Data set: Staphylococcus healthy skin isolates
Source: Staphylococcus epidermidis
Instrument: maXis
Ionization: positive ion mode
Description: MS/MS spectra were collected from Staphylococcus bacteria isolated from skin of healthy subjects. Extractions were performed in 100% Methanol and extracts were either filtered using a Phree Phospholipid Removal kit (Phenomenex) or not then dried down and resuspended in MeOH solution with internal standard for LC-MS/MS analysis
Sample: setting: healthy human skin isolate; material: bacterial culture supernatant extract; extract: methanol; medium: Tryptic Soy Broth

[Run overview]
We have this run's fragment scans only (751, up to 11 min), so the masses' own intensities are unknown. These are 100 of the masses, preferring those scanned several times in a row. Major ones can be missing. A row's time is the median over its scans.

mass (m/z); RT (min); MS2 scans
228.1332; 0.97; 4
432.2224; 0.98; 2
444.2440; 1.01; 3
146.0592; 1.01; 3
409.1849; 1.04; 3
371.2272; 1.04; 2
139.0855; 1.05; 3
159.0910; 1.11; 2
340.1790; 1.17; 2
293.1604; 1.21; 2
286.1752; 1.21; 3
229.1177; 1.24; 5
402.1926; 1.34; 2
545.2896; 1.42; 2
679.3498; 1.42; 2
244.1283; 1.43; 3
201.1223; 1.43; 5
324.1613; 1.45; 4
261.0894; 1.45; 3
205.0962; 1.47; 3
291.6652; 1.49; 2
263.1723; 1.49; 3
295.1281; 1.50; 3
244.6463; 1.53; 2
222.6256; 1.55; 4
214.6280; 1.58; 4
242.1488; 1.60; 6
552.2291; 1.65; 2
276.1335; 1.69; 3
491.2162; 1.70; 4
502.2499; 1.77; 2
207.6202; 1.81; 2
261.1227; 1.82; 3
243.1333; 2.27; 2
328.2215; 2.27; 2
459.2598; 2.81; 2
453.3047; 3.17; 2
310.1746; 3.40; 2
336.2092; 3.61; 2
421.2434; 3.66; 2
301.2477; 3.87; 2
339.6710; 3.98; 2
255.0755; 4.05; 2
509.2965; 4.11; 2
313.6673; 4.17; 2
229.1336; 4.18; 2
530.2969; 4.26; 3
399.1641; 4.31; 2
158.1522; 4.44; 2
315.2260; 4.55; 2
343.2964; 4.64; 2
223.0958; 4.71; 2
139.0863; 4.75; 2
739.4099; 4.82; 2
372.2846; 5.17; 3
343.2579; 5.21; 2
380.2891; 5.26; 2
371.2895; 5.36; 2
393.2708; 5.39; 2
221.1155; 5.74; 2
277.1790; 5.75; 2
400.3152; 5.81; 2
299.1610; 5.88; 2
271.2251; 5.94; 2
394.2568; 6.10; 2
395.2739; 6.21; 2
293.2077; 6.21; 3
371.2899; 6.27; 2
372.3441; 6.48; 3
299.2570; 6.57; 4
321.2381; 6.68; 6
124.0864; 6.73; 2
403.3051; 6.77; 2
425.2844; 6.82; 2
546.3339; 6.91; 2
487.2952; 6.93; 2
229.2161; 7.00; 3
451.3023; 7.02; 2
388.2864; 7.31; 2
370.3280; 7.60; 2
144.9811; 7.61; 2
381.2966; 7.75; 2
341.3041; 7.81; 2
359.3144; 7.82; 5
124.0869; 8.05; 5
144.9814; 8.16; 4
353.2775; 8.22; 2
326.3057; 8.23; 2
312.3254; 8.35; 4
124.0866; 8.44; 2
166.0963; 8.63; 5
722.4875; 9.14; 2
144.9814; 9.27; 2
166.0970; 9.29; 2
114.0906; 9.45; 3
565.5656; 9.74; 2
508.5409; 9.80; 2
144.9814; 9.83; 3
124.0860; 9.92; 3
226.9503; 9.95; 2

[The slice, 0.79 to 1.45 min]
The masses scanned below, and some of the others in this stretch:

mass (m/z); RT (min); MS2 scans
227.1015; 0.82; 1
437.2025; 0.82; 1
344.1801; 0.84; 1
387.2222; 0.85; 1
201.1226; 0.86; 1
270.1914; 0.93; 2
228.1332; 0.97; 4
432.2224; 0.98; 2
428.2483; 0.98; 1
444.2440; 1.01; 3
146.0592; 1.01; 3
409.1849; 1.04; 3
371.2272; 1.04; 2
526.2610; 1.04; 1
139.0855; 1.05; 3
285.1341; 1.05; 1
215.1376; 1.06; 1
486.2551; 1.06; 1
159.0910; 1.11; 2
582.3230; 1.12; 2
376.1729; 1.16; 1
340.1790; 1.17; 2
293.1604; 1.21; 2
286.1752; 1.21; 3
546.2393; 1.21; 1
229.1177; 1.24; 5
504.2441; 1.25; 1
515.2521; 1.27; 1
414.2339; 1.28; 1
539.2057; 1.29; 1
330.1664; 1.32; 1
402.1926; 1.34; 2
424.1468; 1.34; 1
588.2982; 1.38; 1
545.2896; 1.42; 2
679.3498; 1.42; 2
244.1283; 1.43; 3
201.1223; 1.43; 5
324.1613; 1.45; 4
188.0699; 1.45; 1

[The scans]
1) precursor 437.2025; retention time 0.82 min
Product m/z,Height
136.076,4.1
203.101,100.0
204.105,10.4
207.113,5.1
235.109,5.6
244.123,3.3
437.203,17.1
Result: Likely formula C20H28N4O7 ([M+H]+, ion C20H29N4O7+). Estimated probability 0.93. Likely class: Polypeptides.
Annotated peaks: 136.076: C8H10NO+ | 203.101: C8H15N2O4+ | 207.113: C11H15N2O2+ | 235.109: C12H15N2O3+ | 437.203: C20H29N4O7+ (precursor)
Structure candidates for C20H28N4O7 [M+H]+, most likely first: CC(N)C(=O)NC(Cc1ccc(O)cc1)C(=O)N1CCCC1C(=O)NC(CO)C(=O)O (in silico), p=0.21 | other, p=0.79

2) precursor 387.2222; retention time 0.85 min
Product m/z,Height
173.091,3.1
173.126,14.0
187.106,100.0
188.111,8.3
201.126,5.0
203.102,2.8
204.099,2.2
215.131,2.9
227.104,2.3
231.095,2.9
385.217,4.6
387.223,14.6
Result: Likely formula C17H30N4O6 ([M+H]+, ion C17H31N4O6+). Estimated probability 0.95.
Annotated peaks: 173.126: C8H17N2O2+ | 187.106: C8H15N2O3+ | 201.126: C14H17O+
Structure candidates for C17H30N4O6 [M+H]+, most likely first: CC(C)C(NC(=O)C(N)C(C)O)C(=O)N1CCCC1C(=O)N(C)CC(=O)O, p=0.08 | CCC(C)C(NC(=O)C(N)CO)C(=O)N1CCCC1C(=O)NC(C)C(=O)O (in silico), p=0.05 | CC(C)CC(NC(=O)C(N)CO)C(=O)N1CCCC1C(=O)NC(C)C(=O)O (in silico), p=0.05 | CC(NC(=O)C1CCCN1C(=O)C(NC(=O)C(N)C(C)O)C(C)C)C(=O)O (in silico), p=0.04 | other, p=0.78

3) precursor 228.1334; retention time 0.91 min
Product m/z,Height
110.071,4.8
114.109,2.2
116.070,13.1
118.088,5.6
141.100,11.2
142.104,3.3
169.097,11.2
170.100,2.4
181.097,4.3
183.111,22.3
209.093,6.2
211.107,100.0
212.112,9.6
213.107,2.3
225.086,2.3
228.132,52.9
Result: Likely formula C10H17N3O3 ([M+H]+, ion C10H18N3O3+). Estimated probability 0.86.
Annotated peaks: 110.071: C5H8N3+ | 116.070: C5H10NO2+ | 118.088: C5H12NO2+ | 169.097: C8H13N2O2+ loss of C2H5NO | 181.097: C9H13N2O2+ loss of CH5NO | 183.111: C9H15N2O2+ loss of CH3NO | 211.107: C10H15N2O3+ loss of NH3 | 228.132: C10H18N3O3+ (precursor)
Structure candidates for C10H17N3O3 [M+H]+, most likely first: Cordycedipeptide A, CCC(C)C1NC(=O)C(CC(N)=O)NC1=O, p=0.34 | CC(C)CC1NC(=O)C(CC(N)=O)NC1=O, p=0.12 | other, p=0.54

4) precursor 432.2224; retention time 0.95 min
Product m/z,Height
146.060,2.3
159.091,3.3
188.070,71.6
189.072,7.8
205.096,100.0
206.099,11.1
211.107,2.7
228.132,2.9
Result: [M+H]+ of C21H29N5O5; a weak lead is CC(C)CC(NC(=O)C(N)CC(N)=O)C(=O)NC(Cc1c[nH]c2ccccc12)C(=O)O or something close to it. Estimated probability 0.52. Likely class: Polypeptides.
Annotated peaks: 188.070: C11H10NO2+ | 205.096: C11H13N2O2+
Structure candidates for C21H29N5O5 [M+H]+, most likely first: CC(C)CC(NC(=O)C(N)CC(N)=O)C(=O)NC(Cc1c[nH]c2ccccc12)C(=O)O, p=0.23 | CCC(C)C(NC(=O)C(N)CC(N)=O)C(=O)NC(Cc1c[nH]c2ccccc12)C(=O)O, p=0.07 | other, p=0.70

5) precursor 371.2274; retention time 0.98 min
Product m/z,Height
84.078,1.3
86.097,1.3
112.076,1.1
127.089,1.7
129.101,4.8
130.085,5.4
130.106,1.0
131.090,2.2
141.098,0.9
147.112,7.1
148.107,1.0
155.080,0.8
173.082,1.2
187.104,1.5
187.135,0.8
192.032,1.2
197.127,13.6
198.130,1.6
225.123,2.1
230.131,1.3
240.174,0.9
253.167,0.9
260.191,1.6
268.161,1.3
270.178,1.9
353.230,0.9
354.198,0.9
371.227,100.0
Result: Tentative composition C17H31N4O5+. This scan alone may not settle the call. Estimated probability 0.75.
Annotated peaks: 86.097: C5H12N+ | 112.076: C6H10NO+ | 129.101: C6H13N2O+ | 130.085: C6H12NO2+ | 147.112: C6H15N2O2+ | 148.107: C5H14N3O2+ | 155.080: C7H11N2O2+ | 197.127: C10H17N2O2+ | 225.123: C11H17N2O3+ | 253.167: C12H21N4O2+ | 270.178: C13H24N3O3+ | 354.198: C17H28N3O5+ loss of NH3 | 371.227: C17H31N4O5+ (precursor)

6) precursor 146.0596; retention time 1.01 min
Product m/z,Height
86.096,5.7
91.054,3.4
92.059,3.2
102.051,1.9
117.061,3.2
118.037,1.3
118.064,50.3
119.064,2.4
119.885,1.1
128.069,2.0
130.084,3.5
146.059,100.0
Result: The ion is C9H8NO+. Estimated probability 0.98. Likely class: Indoles and derivatives. This scan alone may not settle the call.
Annotated peaks: 91.054: C7H7+ loss of C2HNO | 118.064: C8H8N+ loss of CO | 146.059: C9H8NO+ (precursor)

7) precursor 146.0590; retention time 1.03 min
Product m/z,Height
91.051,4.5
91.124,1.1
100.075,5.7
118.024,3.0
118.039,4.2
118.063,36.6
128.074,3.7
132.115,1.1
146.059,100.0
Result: The ion is C9H8NO+.

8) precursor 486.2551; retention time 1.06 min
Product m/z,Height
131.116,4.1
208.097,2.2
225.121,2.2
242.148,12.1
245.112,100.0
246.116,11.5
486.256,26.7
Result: The ion is C21H36N5O8+. Estimated probability 1.00.
Annotated peaks: 242.148: C11H20N3O3+ | 245.112: C10H17N2O5+ | 486.256: C21H36N5O8+ (precursor)

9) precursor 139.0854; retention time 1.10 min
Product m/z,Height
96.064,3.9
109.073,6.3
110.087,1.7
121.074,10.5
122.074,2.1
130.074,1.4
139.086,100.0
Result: The ion is C7H11N2O+. This scan alone may not settle the call.

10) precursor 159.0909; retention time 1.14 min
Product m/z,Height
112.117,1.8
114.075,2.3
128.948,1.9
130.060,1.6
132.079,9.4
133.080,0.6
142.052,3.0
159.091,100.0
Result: Likely formula C10H10N2 ([M+H]+, ion C10H11N2+).

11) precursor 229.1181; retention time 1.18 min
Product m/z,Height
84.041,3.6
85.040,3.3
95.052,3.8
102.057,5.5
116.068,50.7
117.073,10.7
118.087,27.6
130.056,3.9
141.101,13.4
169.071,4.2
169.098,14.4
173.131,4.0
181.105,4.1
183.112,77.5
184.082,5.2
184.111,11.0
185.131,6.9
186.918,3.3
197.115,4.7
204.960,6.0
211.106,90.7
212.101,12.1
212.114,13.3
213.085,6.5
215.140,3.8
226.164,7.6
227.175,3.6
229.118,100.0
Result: Likely formula C10H16N2O4 ([M+H]+, ion C10H17N2O4+). Estimated probability 0.95.
Annotated peaks: 118.087: C5H12NO2+ | 141.101: C7H13N2O+ loss of C3H4O3 | 169.098: C8H13N2O2+ loss of C2H4O2 | 183.112: C9H15N2O2+ loss of CH2O2 | 211.106: C10H15N2O3+ loss of H2O | 213.085: C9H13N2O4+ loss of CH4 | 229.118: C10H17N2O4+ (precursor)

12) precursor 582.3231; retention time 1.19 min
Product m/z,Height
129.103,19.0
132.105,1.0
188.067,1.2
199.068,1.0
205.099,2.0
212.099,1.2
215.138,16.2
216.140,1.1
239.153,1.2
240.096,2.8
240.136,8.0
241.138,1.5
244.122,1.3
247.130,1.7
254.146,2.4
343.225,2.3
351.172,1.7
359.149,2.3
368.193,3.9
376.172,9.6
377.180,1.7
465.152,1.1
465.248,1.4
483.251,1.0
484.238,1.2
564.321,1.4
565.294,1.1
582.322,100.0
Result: Likely formula C26H43N7O8 ([M+H]+, ion C26H44N7O8+). Estimated probability 0.83.
Annotated peaks: 129.103: C6H13N2O+ | 205.099: C16H13+ | 215.138: C10H19N2O3+ | 239.153: C16H19N2+ | 244.122: C5H18N5O6+ | 254.146: C7H20N5O5+ | 351.172: C14H27N2O8+ | 359.149: C20H23O6+ | 368.193: C16H26N5O5+ | 483.251: C21H35N6O7+ loss of C5H9NO | 484.238: C21H34N5O8+ loss of C5H10N2 | 565.294: C26H41N6O8+ loss of NH3 | 582.322: C26H44N7O8+ (precursor)
Structure candidates for C26H43N7O8 [M+H]+, most likely first: CC(C)C(NC(=O)C1CCCN1C(=O)C(CCCCN)NC(=O)C(CCC(N)=O)NC(=O)C1CCC(=O)N1)C(=O)O (in silico), p=0.15 | other, p=0.85

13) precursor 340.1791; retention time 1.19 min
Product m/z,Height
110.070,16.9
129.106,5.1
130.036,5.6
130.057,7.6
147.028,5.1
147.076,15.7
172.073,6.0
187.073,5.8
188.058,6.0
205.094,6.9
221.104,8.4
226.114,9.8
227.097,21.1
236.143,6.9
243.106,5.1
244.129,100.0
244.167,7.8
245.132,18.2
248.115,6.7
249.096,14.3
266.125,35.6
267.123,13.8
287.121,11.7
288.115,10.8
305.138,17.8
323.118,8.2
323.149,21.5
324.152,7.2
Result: [M+H]+ of C18H21N5O2; a weak lead is Alogliptin, Cn1c(=O)cc(N2CCCC(N)C2)n(Cc2ccccc2C#N)c1=O or something close to it. This scan alone may not settle the call. Estimated probability 0.67.
Annotated peaks: 110.070: C5H8N3+ | 221.104: C10H13N4O2+ | 244.167: C16H22NO+ loss of C2N4O | 267.123: C15H15N4O+ loss of C3H7NO | 305.138: C18H17N4O+ loss of H2O + NH3 | 323.149: C18H19N4O2+ loss of NH3
Structure candidates for C18H21N5O2 [M+H]+, most likely first: Alogliptin, Cn1c(=O)cc(N2CCCC(N)C2)n(Cc2ccccc2C#N)c1=O, p=0.36 | other, p=0.64

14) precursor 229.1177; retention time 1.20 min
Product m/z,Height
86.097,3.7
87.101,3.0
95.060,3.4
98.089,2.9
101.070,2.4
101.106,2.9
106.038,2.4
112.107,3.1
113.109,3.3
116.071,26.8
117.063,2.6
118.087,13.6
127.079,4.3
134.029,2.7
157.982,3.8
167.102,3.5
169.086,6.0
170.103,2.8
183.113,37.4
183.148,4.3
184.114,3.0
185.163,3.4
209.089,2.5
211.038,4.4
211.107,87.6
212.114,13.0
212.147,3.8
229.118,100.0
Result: Likely formula C10H16N2O4 ([M+H]+, ion C10H17N2O4+). Estimated probability 0.95.
Annotated peaks: 86.097: C5H12N+ | 116.071: C5H10NO2+ | 118.087: C5H12NO2+ | 169.086: C9H13O3+ loss of CH4N2O | 183.113: C9H15N2O2+ loss of CH2O2 | 211.107: C10H15N2O3+ loss of H2O | 229.118: C10H17N2O4+ (precursor)

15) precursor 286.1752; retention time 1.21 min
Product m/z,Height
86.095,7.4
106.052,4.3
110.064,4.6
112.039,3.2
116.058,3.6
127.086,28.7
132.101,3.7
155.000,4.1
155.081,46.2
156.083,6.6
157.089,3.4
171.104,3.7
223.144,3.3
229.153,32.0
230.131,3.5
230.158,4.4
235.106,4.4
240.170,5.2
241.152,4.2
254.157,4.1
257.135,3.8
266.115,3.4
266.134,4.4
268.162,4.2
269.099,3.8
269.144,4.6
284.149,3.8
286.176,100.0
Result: Likely formula C13H23N3O4 ([M+H]+, ion C13H24N3O4+). Estimated probability 0.83. Likely class: Carboxylic acids and derivatives.
Annotated peaks: 86.095: C5H12N+ | 112.039: C5H6NO2+ | 127.086: C6H11N2O+ | 132.101: C6H14NO2+ | 155.081: C7H11N2O2+ | 223.144: C12H19N2O2+ loss of CH5NO2 | 229.153: C11H21N2O3+ loss of C2H3NO | 240.170: C12H22N3O2+ loss of CH2O2 | 241.152: C12H21N2O3+ loss of CH3NO | 286.176: C13H24N3O4+ (precursor)
Structure candidates for C13H23N3O4 [M+H]+, most likely first: Gly-Pro-Leu, CC(C)CC(NC(=O)C1CCCN1C(=O)CN)C(=O)O, p=0.21 | Gly-Pro-Ile, CCC(C)C(NC(=O)C1CCCN1C(=O)CN)C(=O)O, p=0.12 | other, p=0.67

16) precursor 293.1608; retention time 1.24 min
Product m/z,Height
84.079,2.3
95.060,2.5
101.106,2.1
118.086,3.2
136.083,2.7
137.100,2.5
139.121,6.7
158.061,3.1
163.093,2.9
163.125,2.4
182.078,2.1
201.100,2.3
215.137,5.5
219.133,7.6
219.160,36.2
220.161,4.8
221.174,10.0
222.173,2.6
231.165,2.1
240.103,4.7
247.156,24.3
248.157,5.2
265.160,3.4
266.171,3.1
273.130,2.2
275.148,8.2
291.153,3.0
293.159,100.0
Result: Tentative composition C14H21N4O3+. Estimated probability 0.78.
Annotated peaks: 84.079: C5H10N+ | 95.060: C5H7N2+ | 101.106: C5H13N2+ | 118.086: C5H12NO2+ | 139.121: C8H15N2+ | 158.061: C10H8NO+ | 215.137: C10H19N2O3+ loss of C4H2N2 | 219.160: C12H19N4+ loss of C2H2O3 | 221.174: C12H21N4+ loss of C2O3 | 247.156: C13H19N4O+ loss of CH2O2 | 275.148: C14H19N4O2+ loss of H2O

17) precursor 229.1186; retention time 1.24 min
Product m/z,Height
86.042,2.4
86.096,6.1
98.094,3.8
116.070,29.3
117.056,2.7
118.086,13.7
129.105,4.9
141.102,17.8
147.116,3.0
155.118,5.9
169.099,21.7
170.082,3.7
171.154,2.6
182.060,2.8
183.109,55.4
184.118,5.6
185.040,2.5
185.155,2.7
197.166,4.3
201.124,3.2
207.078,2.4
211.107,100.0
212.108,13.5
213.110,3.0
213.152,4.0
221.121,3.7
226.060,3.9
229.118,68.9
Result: Likely formula C10H16N2O4 ([M+H]+, ion C10H17N2O4+). Estimated probability 0.92. Likely class: Carboxylic acids and derivatives.
Annotated peaks: 86.096: C5H12N+ | 116.070: C5H10NO2+ | 118.086: C5H12NO2+ | 141.102: C7H13N2O+ loss of C3H4O3 | 155.118: C8H15N2O+ loss of C2H2O3 | 169.099: C8H13N2O2+ loss of C2H4O2 | 211.107: C10H15N2O3+ loss of H2O | 229.118: C10H17N2O4+ (precursor)
Structure candidates for C10H16N2O4 [M+H]+, most likely first: 3-(3,6-dioxo-5-propan-2-ylpiperazin-2-yl)propanoic acid, CC(C)C1NC(=O)C(CCC(=O)O)NC1=O, p=0.07 | Pyroglutamylvaline, CC(C)C(NC(=O)C1CCC(=O)N1)C(=O)O, p=0.05 | other, p=0.88

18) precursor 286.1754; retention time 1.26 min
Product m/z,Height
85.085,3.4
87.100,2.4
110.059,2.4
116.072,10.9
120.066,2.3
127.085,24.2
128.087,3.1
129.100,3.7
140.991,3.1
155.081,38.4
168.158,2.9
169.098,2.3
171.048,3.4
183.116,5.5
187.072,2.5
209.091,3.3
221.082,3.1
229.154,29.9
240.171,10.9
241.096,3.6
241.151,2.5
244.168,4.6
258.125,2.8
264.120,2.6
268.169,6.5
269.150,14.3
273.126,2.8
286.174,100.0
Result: Likely formula C13H23N3O4 ([M+H]+, ion C13H24N3O4+). Estimated probability 0.86.
Annotated peaks: 110.059: C6H8NO+ | 116.072: C5H10NO2+ | 120.066: C4H10NO3+ | 127.085: C6H11N2O+ | 129.100: C6H13N2O+ | 155.081: C7H11N2O2+ | 169.098: C8H13N2O2+ | 187.072: C7H11N2O4+ loss of C6H13N | 209.091: C10H13N2O3+ | 229.154: C11H21N2O3+ loss of C2H3NO | 240.171: C12H22N3O2+ loss of CH2O2 | 244.168: C11H22N3O3+ loss of C2H2O | 269.150: C13H21N2O4+ loss of NH3 | 286.174: C13H24N3O4+ (precursor)
Structure candidates for C13H23N3O4 [M+H]+, most likely first: Gly-Pro-Ile, CCC(C)C(NC(=O)C1CCCN1C(=O)CN)C(=O)O, p=0.21 | Gly-Pro-Leu, CC(C)CC(NC(=O)C1CCCN1C(=O)CN)C(=O)O, p=0.14 | other, p=0.65

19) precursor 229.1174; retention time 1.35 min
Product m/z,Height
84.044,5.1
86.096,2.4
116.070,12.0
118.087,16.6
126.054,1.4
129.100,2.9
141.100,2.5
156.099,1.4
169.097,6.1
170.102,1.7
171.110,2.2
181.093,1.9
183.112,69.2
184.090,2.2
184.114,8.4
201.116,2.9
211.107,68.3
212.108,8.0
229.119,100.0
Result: The ion is C10H17N2O4+. Estimated probability 1.00. Likely class: Carboxylic acids and derivatives.
Annotated peaks: 84.044: C4H6NO+ | 116.070: C5H10NO2+ | 118.087: C5H12NO2+ | 129.100: C6H13N2O+ | 169.097: C8H13N2O2+ loss of C2H4O2 | 183.112: C9H15N2O2+ loss of CH2O2 | 211.107: C10H15N2O3+ loss of H2O | 229.119: C10H17N2O4+ (precursor)

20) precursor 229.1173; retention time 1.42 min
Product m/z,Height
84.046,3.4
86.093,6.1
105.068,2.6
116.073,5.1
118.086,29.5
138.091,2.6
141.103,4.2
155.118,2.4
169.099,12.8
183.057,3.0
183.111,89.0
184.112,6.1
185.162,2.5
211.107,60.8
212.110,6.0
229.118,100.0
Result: The ion is C10H17N2O4+. Estimated probability 1.00. Likely class: Carboxylic acids and derivatives.
Annotated peaks: 118.086: C5H12NO2+ | 141.103: C7H13N2O+ loss of C3H4O3 | 169.099: C8H13N2O2+ loss of C2H4O2 | 183.111: C9H15N2O2+ loss of CH2O2 | 211.107: C10H15N2O3+ loss of H2O | 229.118: C10H17N2O4+ (precursor)

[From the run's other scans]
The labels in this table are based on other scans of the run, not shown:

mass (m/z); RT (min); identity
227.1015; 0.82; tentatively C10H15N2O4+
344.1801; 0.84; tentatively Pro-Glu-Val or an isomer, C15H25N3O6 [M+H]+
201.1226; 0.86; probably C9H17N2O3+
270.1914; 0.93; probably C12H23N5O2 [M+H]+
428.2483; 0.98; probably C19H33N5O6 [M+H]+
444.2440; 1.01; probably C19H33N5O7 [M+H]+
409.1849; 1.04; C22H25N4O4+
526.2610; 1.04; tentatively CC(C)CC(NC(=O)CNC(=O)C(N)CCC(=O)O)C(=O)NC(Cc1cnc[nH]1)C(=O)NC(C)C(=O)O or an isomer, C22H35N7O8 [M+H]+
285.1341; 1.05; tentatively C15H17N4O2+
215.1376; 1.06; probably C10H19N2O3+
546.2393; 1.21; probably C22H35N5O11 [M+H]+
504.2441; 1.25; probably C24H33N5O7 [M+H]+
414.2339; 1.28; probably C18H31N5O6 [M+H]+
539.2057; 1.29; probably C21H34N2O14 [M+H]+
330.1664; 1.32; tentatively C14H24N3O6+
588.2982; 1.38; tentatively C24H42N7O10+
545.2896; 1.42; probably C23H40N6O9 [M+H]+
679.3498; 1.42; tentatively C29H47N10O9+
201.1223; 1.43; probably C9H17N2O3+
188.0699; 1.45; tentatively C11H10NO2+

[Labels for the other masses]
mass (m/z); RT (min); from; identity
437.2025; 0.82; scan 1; probably C20H28N4O7 [M+H]+
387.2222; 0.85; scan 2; probably C17H30N4O6 [M+H]+
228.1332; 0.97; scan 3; probably C10H17N3O3 [M+H]+
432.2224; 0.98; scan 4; tentatively CC(C)CC(NC(=O)C(N)CC(N)=O)C(=O)NC(Cc1c[nH]c2ccccc12)C(=O)O or an isomer, C21H29N5O5 [M+H]+
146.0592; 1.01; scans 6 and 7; probably C9H8NO+
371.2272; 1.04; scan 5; tentatively C17H31N4O5+
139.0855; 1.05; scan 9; probably C7H11N2O+
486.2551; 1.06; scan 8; C21H36N5O8+
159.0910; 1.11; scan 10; probably C10H10N2 [M+H]+
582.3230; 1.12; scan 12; probably C26H43N7O8 [M+H]+
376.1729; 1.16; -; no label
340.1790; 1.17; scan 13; tentatively Alogliptin or an isomer, C18H21N5O2 [M+H]+
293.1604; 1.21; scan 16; tentatively C14H21N4O3+
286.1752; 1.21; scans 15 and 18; probably C13H23N3O4 [M+H]+
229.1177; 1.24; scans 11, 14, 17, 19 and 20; probably C10H16N2O4 [M+H]+
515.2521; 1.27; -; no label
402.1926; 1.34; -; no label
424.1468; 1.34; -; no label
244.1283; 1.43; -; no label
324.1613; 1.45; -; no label